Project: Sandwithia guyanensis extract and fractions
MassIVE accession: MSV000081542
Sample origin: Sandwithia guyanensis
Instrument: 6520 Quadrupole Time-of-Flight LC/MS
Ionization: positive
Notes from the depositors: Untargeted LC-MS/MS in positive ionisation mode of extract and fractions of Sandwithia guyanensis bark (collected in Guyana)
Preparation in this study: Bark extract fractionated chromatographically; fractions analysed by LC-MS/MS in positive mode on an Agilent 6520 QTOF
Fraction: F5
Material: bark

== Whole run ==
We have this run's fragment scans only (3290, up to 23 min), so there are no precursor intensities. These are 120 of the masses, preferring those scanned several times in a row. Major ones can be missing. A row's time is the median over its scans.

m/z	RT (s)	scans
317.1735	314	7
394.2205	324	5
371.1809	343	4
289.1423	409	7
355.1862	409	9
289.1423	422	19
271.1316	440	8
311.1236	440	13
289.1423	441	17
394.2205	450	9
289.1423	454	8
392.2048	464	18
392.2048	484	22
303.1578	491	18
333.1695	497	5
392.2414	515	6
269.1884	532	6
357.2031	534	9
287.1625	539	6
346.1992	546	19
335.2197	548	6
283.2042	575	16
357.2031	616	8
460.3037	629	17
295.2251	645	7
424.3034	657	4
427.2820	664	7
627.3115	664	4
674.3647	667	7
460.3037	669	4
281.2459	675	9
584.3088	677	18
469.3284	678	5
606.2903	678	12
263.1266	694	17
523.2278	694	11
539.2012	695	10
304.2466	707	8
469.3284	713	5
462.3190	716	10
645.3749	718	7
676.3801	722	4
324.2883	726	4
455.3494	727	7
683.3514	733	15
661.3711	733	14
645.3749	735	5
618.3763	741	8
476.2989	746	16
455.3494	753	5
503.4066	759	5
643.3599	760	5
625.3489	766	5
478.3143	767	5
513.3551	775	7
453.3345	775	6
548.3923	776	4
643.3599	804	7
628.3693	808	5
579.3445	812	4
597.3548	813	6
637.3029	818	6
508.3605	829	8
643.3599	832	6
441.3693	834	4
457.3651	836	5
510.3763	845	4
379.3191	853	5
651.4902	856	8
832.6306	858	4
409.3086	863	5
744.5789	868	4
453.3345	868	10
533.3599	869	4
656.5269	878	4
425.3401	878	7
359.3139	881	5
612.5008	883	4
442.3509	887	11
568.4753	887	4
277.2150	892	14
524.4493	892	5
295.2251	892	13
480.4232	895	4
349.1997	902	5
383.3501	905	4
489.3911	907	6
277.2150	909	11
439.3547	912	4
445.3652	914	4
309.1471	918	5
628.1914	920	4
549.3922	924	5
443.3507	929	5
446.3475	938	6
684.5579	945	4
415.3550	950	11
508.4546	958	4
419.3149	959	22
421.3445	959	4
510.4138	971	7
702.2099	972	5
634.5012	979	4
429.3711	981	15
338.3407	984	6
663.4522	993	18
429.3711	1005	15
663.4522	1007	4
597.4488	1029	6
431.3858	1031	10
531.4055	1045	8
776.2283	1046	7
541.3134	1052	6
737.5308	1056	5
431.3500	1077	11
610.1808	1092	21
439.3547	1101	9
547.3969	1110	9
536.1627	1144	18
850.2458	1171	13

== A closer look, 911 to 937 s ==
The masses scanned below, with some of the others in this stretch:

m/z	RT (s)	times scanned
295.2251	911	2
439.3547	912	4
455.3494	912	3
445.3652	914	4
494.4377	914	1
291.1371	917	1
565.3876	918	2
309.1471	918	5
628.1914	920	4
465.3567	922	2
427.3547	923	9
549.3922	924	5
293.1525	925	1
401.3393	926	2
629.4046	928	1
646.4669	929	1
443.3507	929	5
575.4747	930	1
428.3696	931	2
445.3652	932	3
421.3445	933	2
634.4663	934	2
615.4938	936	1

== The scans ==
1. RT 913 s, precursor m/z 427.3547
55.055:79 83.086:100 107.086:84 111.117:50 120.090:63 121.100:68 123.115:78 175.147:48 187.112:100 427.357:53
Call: Composition C29H47O2+; not identified further.

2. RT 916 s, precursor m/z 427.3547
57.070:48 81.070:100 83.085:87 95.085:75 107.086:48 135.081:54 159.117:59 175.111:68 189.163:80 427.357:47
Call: Composition C29H47O2+; not identified further.
Assigned peaks:
- 57.070 C4H9+
- 81.070 C6H9+
- 83.085 C6H11+
- 95.085 C7H11+
- 107.086 C8H11+
- 135.081 C9H11O+
- 159.117 C12H15+
- 175.111 C12H15O+
- 189.163 C14H21+
- 427.357 C29H47O2+ (precursor)

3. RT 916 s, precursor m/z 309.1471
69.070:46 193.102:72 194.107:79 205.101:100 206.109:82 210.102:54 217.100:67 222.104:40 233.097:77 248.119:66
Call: Composition C20H21O3+; not identified further.
Candidates for C20H20O3 [M+H]+, with the chance of each:
- Multiorthoquinone, COc1cc2c3c(ccc2c(C)c1C)C=C(C(C)C)C(=O)C3=O (10%)
- not listed (90%)
Assigned peaks:
- 69.070 C5H9+
- 205.101 C16H13+
- 206.109 C16H14+•
- 222.104 C16H14O+•
- 233.097 C17H13O+ loss of C3H8O2
- 248.119 C18H16O+•

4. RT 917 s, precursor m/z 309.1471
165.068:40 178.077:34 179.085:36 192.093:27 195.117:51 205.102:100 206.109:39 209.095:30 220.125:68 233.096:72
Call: Composition C20H21O3+; not identified further.
Assigned peaks:
- 178.077 C14H10+•
- 179.085 C14H11+
- 192.093 C15H12+•
- 195.117 C15H15+
- 205.102 C16H13+
- 206.109 C16H14+•
- 220.125 C17H16+•
- 233.096 C17H13O+ loss of C3H8O2

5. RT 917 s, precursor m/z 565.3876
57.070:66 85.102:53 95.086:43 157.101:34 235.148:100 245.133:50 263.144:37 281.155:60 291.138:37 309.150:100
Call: Fragments with one fitting formula: 157.101 C12H13+, 95.086 C7H11+, 85.102 C6H13+, 57.070 C4H9+.

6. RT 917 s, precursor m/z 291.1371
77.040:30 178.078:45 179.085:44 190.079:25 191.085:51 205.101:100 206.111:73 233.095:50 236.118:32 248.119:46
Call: Best ion formula, uncertain: C20H19O2+.
Assigned peaks:
- 77.040 C6H5+
- 178.078 C14H10+•
- 179.085 C14H11+
- 190.079 C15H10+•
- 191.085 C15H11+
- 205.101 C16H13+ loss of C4H6O2
- 233.095 C17H13O+ loss of C3H6O
- 248.119 C18H16O+•

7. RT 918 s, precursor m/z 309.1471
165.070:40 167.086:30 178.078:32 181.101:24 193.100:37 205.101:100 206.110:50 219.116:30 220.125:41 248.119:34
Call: Likely formula C20H20O3 ([M+H]+, ion C20H21O3+).
Assigned peaks:
- 165.070 C13H9+
- 167.086 C13H11+
- 178.078 C14H10+•
- 181.101 C14H13+
- 193.100 C15H13+
- 205.101 C16H13+
- 206.110 C16H14+•
- 219.116 C17H15+ loss of C3H6O3
- 220.125 C17H16+•
- 248.119 C18H16O+•

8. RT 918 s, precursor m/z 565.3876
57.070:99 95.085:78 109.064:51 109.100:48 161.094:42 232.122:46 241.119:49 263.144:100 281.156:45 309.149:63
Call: Fragments with one fitting formula: 95.085 C7H11+, 57.070 C4H9+.

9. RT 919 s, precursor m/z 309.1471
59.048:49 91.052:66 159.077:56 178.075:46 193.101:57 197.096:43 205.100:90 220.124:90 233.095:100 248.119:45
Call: Composition C20H21O3+; not identified further.

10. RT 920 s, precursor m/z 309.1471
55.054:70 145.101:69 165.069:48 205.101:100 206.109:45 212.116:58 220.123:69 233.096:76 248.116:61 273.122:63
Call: Composition C20H21O3+; not identified further.

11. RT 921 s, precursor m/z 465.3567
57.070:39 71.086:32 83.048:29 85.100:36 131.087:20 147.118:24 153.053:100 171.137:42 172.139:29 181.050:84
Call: Fragments with one fitting formula: 147.118 C11H15+, 71.086 C5H11+, 57.070 C4H9+.

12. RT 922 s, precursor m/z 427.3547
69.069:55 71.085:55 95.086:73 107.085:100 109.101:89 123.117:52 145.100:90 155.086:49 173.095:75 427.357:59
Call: Composition C29H47O2+; not identified further.
Assigned peaks:
- 69.069 C5H9+
- 71.085 C5H11+
- 95.086 C7H11+
- 107.085 C8H11+
- 109.101 C8H13+
- 123.117 C9H15+
- 155.086 C12H11+
- 173.095 C12H13O+
- 427.357 C29H47O2+ (precursor)

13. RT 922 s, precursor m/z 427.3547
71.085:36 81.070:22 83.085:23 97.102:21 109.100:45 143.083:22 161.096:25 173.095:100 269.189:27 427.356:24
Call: Composition C29H47O2+; not identified further.
Candidates for C29H46O2 [M+H]+, with the chance of each:
- 7-Oxostigmasterol, CCC(C=CC(C)C1CCC2C3C(=O)C=C4CC(O)CCC4(C)C3CCC12C)C(C)C (5%)
- C=C(C)C(CC)CCC(C)C1CCC2C3C(=O)C=C4CC(O)CCC4(C)C3CCC12C (4%)
- CC(C)C1C(C)C1CC(C)C1CCC2C3CC=C4C(=O)C(O)CCC4(C)C3CCC12C (3%)
- not listed (88%)
Assigned peaks:
- 71.085 C5H11+
- 81.070 C6H9+
- 83.085 C6H11+
- 97.102 C7H13+
- 109.100 C8H13+
- 161.096 C11H13O+
- 173.095 C12H13O+
- 427.356 C29H47O2+ (precursor)

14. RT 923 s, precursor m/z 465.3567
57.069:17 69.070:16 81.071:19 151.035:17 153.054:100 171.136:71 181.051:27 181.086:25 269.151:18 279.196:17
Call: Best ion formula, uncertain: C28H49O5+.
Assigned peaks:
- 57.069 C4H9+
- 69.070 C5H9+
- 81.071 C6H9+
- 153.054 C8H9O3+
- 181.051 C9H9O4+
- 181.086 C10H13O3+
- 279.196 C17H27O3+

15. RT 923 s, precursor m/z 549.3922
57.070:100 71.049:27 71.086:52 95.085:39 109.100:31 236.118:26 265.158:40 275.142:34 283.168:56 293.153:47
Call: Best ion formula, uncertain: C36H53O4+.
Assigned peaks:
- 57.070 C4H9+
- 71.049 C4H7O+
- 71.086 C5H11+
- 95.085 C7H11+
- 109.100 C8H13+
- 265.158 C19H21O+
- 275.142 C20H19O+
- 283.168 C19H23O2+
- 293.153 C20H21O2+

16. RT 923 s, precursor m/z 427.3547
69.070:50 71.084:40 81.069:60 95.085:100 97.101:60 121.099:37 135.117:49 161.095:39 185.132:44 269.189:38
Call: Composition C29H47O2+; not identified further.
Candidates for C29H46O2 [M+H]+, with the chance of each:
- 7-Oxostigmasterol, CCC(C=CC(C)C1CCC2C3C(=O)C=C4CC(O)CCC4(C)C3CCC12C)C(C)C (15%)
- CC(C)=CCCC(C)C1CCC2C3=C(CCC21C)C1(C)CCC(O)C(C)(C=O)C1CC3 (7%)
- C=C(C)C(CC)CCC(C)C1CCC2C3C(=O)C=C4CC(O)CCC4(C)C3CCC12C (6%)
- not listed (72%)
Assigned peaks:
- 69.070 C5H9+
- 81.069 C6H9+
- 95.085 C7H11+
- 97.101 C7H13+
- 135.117 C10H15+
- 185.132 C14H17+
- 269.189 C19H25O+

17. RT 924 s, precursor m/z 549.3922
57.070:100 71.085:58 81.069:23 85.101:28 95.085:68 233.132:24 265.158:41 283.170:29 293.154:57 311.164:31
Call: Best ion formula, uncertain: C36H53O4+.
Assigned peaks:
- 57.070 C4H9+
- 71.085 C5H11+
- 85.101 C6H13+
- 95.085 C7H11+
- 233.132 C18H17+
- 265.158 C19H21O+
- 283.170 C19H23O2+
- 293.154 C20H21O2+
- 311.164 C20H23O3+

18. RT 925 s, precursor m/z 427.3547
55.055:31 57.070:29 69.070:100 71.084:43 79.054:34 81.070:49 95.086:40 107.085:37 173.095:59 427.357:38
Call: Composition C29H47O2+; not identified further.
Candidates for C29H46O2 [M+H]+, with the chance of each:
- Stigmast-4-ene-3,6-dione, CCC(CCC(C)C1CCC2C3CC(=O)C4=CC(=O)CCC4(C)C3CCC12C)C(C)C (15%)
- CCC(CCC(C)C1CCC2C3=CC(=O)C4(O)CC=CCC4(C)C3CCC21C)C(C)C (7%)
- not listed (78%)
Assigned peaks:
- 55.055 C4H7+
- 57.070 C4H9+
- 69.070 C5H9+
- 79.054 C6H7+
- 81.070 C6H9+
- 95.086 C7H11+
- 107.085 C8H11+
- 173.095 C12H13O+
- 427.357 C29H47O2+ (precursor)

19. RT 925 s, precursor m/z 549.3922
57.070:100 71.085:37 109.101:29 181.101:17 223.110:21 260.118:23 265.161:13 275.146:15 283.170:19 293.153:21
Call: Best ion formula, uncertain: C36H53O4+.
Assigned peaks:
- 57.070 C4H9+
- 71.085 C5H11+
- 109.101 C8H13+
- 181.101 C14H13+
- 283.170 C19H23O2+
- 293.153 C20H21O2+

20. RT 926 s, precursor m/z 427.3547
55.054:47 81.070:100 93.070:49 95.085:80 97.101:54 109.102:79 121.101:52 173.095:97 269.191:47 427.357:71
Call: Likely formula C29H46O2 ([M+H]+, ion C29H47O2+).
Assigned peaks:
- 55.054 C4H7+
- 81.070 C6H9+
- 93.070 C7H9+
- 95.085 C7H11+
- 97.101 C7H13+
- 109.102 C8H13+
- 269.191 C19H25O+
- 427.357 C29H47O2+ (precursor)

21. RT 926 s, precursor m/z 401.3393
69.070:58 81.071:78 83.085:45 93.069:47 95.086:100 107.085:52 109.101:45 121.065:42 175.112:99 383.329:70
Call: Composition C27H45O2+; not identified further.
Candidates for C27H44O2 [M+H]+, with the chance of each:
- alfacalcidol, C=C1C(=CC=C2CCCC3(C)C2CCC3C(C)CCCC(C)C)CC(O)CC1O (23%)
- 7-Oxocholesterol, CC(C)CCCC(C)C1CCC2C3C(=O)C=C4CC(O)CCC4(C)C3CCC12C (5%)
- 25-epoxycholesterol, CC(CCC1OC1(C)C)C1CCC2C3CC=C4CC(O)CCC4(C)C3CCC12C (4%)
- not listed (68%)
Assigned peaks:
- 69.070 C5H9+
- 83.085 C6H11+
- 93.069 C7H9+
- 95.086 C7H11+
- 107.085 C8H11+
- 109.101 C8H13+
- 121.065 C8H9O+
- 175.112 C12H15O+

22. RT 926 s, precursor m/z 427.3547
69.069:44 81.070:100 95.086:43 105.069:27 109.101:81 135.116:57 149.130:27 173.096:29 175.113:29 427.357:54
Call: Likely formula C29H46O2 ([M+H]+, ion C29H47O2+).
Candidates for C29H46O2 [M+H]+, with the chance of each:
- Cholesta-3,5-dien-3-ol acetate, CC(=O)OC1=CC2=CCC3C(CCC4(C)C(C(C)CCCC(C)C)CCC34)C2(C)CC1 (19%)
- 7-Oxostigmasterol, CCC(C=CC(C)C1CCC2C3C(=O)C=C4CC(O)CCC4(C)C3CCC12C)C(C)C (16%)
- Stigmast-4-ene-3,6-dione, CCC(CCC(C)C1CCC2C3CC(=O)C4=CC(=O)CCC4(C)C3CCC12C)C(C)C (9%)
- not listed (56%)
Assigned peaks:
- 69.069 C5H9+
- 81.070 C6H9+
- 95.086 C7H11+
- 105.069 C8H9+
- 109.101 C8H13+
- 135.116 C10H15+
- 173.096 C12H13O+
- 427.357 C29H47O2+ (precursor)

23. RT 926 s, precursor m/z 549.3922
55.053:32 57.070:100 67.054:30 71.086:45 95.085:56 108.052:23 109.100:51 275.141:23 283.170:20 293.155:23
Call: Best ion formula, uncertain: C36H53O4+.
Assigned peaks:
- 57.070 C4H9+
- 67.054 C5H7+
- 71.086 C5H11+
- 95.085 C7H11+
- 283.170 C19H23O2+
- 293.155 C20H21O2+

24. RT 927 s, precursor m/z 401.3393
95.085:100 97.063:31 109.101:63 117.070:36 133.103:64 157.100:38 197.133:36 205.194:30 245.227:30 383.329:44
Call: Composition C27H45O2+; not identified further.
Candidates for C27H44O2 [M+H]+, with the chance of each:
- alfacalcidol, C=C1C(=CC=C2CCCC3(C)C2CCC3C(C)CCCC(C)C)CC(O)CC1O (31%)
- 7-Oxocholesterol, CC(C)CCCC(C)C1CCC2C3C(=O)C=C4CC(O)CCC4(C)C3CCC12C (8%)
- 25-epoxycholesterol, CC(CCC1OC1(C)C)C1CCC2C3CC=C4CC(O)CCC4(C)C3CCC12C (6%)
- not listed (55%)
Assigned peaks:
- 95.085 C7H11+
- 109.101 C8H13+
- 117.070 C9H9+
- 197.133 C15H17+
- 245.227 C18H29+
- 383.329 C27H43O+ loss of H2O

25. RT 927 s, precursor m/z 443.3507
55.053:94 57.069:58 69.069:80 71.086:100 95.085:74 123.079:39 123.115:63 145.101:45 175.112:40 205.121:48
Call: Composition C29H47O3+; not identified further.

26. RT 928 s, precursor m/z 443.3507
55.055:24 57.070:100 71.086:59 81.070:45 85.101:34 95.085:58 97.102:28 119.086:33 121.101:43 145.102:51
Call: Best ion formula, uncertain: C29H47O3+.
Assigned peaks:
- 55.055 C4H7+
- 57.070 C4H9+
- 71.086 C5H11+
- 81.070 C6H9+
- 85.101 C6H13+
- 95.085 C7H11+
- 97.102 C7H13+
- 119.086 C9H11+
- 145.102 C11H13+

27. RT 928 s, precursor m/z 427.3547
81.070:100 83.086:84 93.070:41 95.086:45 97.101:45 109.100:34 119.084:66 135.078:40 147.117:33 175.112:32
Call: Composition C29H47O2+; not identified further.
Assigned peaks:
- 81.070 C6H9+
- 83.086 C6H11+
- 93.070 C7H9+
- 95.086 C7H11+
- 97.101 C7H13+
- 109.100 C8H13+
- 147.117 C11H15+
- 175.112 C12H15O+

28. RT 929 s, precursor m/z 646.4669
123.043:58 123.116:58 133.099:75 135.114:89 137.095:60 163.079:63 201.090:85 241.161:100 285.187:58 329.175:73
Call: Fragments with one fitting formula: 123.116 C9H15+.

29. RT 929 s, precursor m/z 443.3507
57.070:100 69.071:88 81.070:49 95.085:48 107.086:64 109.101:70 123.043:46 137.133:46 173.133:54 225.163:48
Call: Composition C29H47O3+; not identified further.
Assigned peaks:
- 57.070 C4H9+
- 69.071 C5H9+
- 81.070 C6H9+
- 95.085 C7H11+
- 107.086 C8H11+
- 109.101 C8H13+
- 137.133 C10H17+
- 173.133 C13H17+
- 225.163 C17H21+

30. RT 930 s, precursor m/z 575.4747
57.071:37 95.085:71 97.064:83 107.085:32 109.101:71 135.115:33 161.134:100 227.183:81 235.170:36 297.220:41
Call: Fragments with one fitting formula: 109.101 C8H13+, 107.085 C8H11+.

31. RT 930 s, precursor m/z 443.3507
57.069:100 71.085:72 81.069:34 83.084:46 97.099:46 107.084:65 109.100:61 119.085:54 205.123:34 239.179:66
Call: Composition C29H47O3+; not identified further.

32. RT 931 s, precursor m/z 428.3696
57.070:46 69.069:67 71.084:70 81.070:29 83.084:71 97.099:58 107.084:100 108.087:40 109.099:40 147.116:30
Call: Fragments with one fitting formula: 147.116 C11H15+, 81.070 C6H9+, 57.070 C4H9+.

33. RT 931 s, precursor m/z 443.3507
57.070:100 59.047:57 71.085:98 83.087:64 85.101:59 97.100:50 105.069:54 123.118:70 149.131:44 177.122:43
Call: Best ion formula, uncertain: C29H47O3+.

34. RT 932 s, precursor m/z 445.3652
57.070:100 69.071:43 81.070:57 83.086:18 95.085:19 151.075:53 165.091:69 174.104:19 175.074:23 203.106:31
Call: Best ion formula, uncertain: C29H49O3+.
Candidates for C29H48O3 [M+H]+, with the chance of each:
- CC(=O)OC1CCC2(C)C(C1)C(=O)CC1C2CCC2(C)C(C(C)CCCC(C)C)CCC12 (13%)
- CC(=O)OC1CCCC2C(=O)CC3C4CCC(C(C)CCCC(C)C)C4(C)CCC3C12C (3%)
- not listed (84%)
Assigned peaks:
- 57.070 C4H9+
- 69.071 C5H9+
- 81.070 C6H9+
- 83.086 C6H11+
- 95.085 C7H11+
- 151.075 C9H11O2+
- 165.091 C10H13O2+
- 174.104 C12H14O+•
- 203.106 C13H15O2+

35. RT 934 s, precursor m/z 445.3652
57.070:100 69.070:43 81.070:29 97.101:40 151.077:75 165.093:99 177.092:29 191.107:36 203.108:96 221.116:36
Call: Composition C29H49O3+; not identified further.
Assigned peaks:
- 57.070 C4H9+
- 69.070 C5H9+
- 81.070 C6H9+
- 97.101 C7H13+
- 177.092 C11H13O2+
- 191.107 C12H15O2+

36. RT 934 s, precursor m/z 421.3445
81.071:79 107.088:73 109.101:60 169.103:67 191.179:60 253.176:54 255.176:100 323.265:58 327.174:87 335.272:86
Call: Best ion formula, uncertain: C30H45O+. This scan alone may not settle the call.

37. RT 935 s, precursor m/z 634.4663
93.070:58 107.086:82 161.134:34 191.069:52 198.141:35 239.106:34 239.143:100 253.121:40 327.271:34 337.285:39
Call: Fragments with one fitting formula: 107.086 C8H11+, 93.070 C7H9+.

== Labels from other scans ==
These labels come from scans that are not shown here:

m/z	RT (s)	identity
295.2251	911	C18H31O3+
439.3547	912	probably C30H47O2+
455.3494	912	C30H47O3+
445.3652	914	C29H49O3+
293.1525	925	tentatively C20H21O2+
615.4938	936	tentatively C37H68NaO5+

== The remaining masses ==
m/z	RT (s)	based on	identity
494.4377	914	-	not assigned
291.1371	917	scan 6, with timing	probably [M+H-H2O]+ of the molecule that gives 309.1471 (C20H20O3)
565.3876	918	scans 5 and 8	not assigned
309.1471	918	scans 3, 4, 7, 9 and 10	probably C20H20O3 [M+H]+
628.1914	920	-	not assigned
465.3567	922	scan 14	tentatively C28H49O5+
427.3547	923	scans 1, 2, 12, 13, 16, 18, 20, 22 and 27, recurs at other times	probably C29H46O2 [M+H]+ (perhaps background, or a peak's tail)
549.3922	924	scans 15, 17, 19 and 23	tentatively C36H53O4+
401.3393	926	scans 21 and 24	C27H45O2+
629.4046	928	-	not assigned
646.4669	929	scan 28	not assigned
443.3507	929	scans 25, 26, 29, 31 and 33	probably C29H47O3+
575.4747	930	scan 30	not assigned
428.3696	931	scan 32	not assigned
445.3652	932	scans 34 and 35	tentatively C29H49O3+
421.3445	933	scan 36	tentatively C30H45O+
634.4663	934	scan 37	not assigned

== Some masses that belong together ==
- At 918 s, 2 masses probably come from one molecule, C20H20O3: 309.1471 [M+H]+ and 291.1371 [M+H-H2O]+.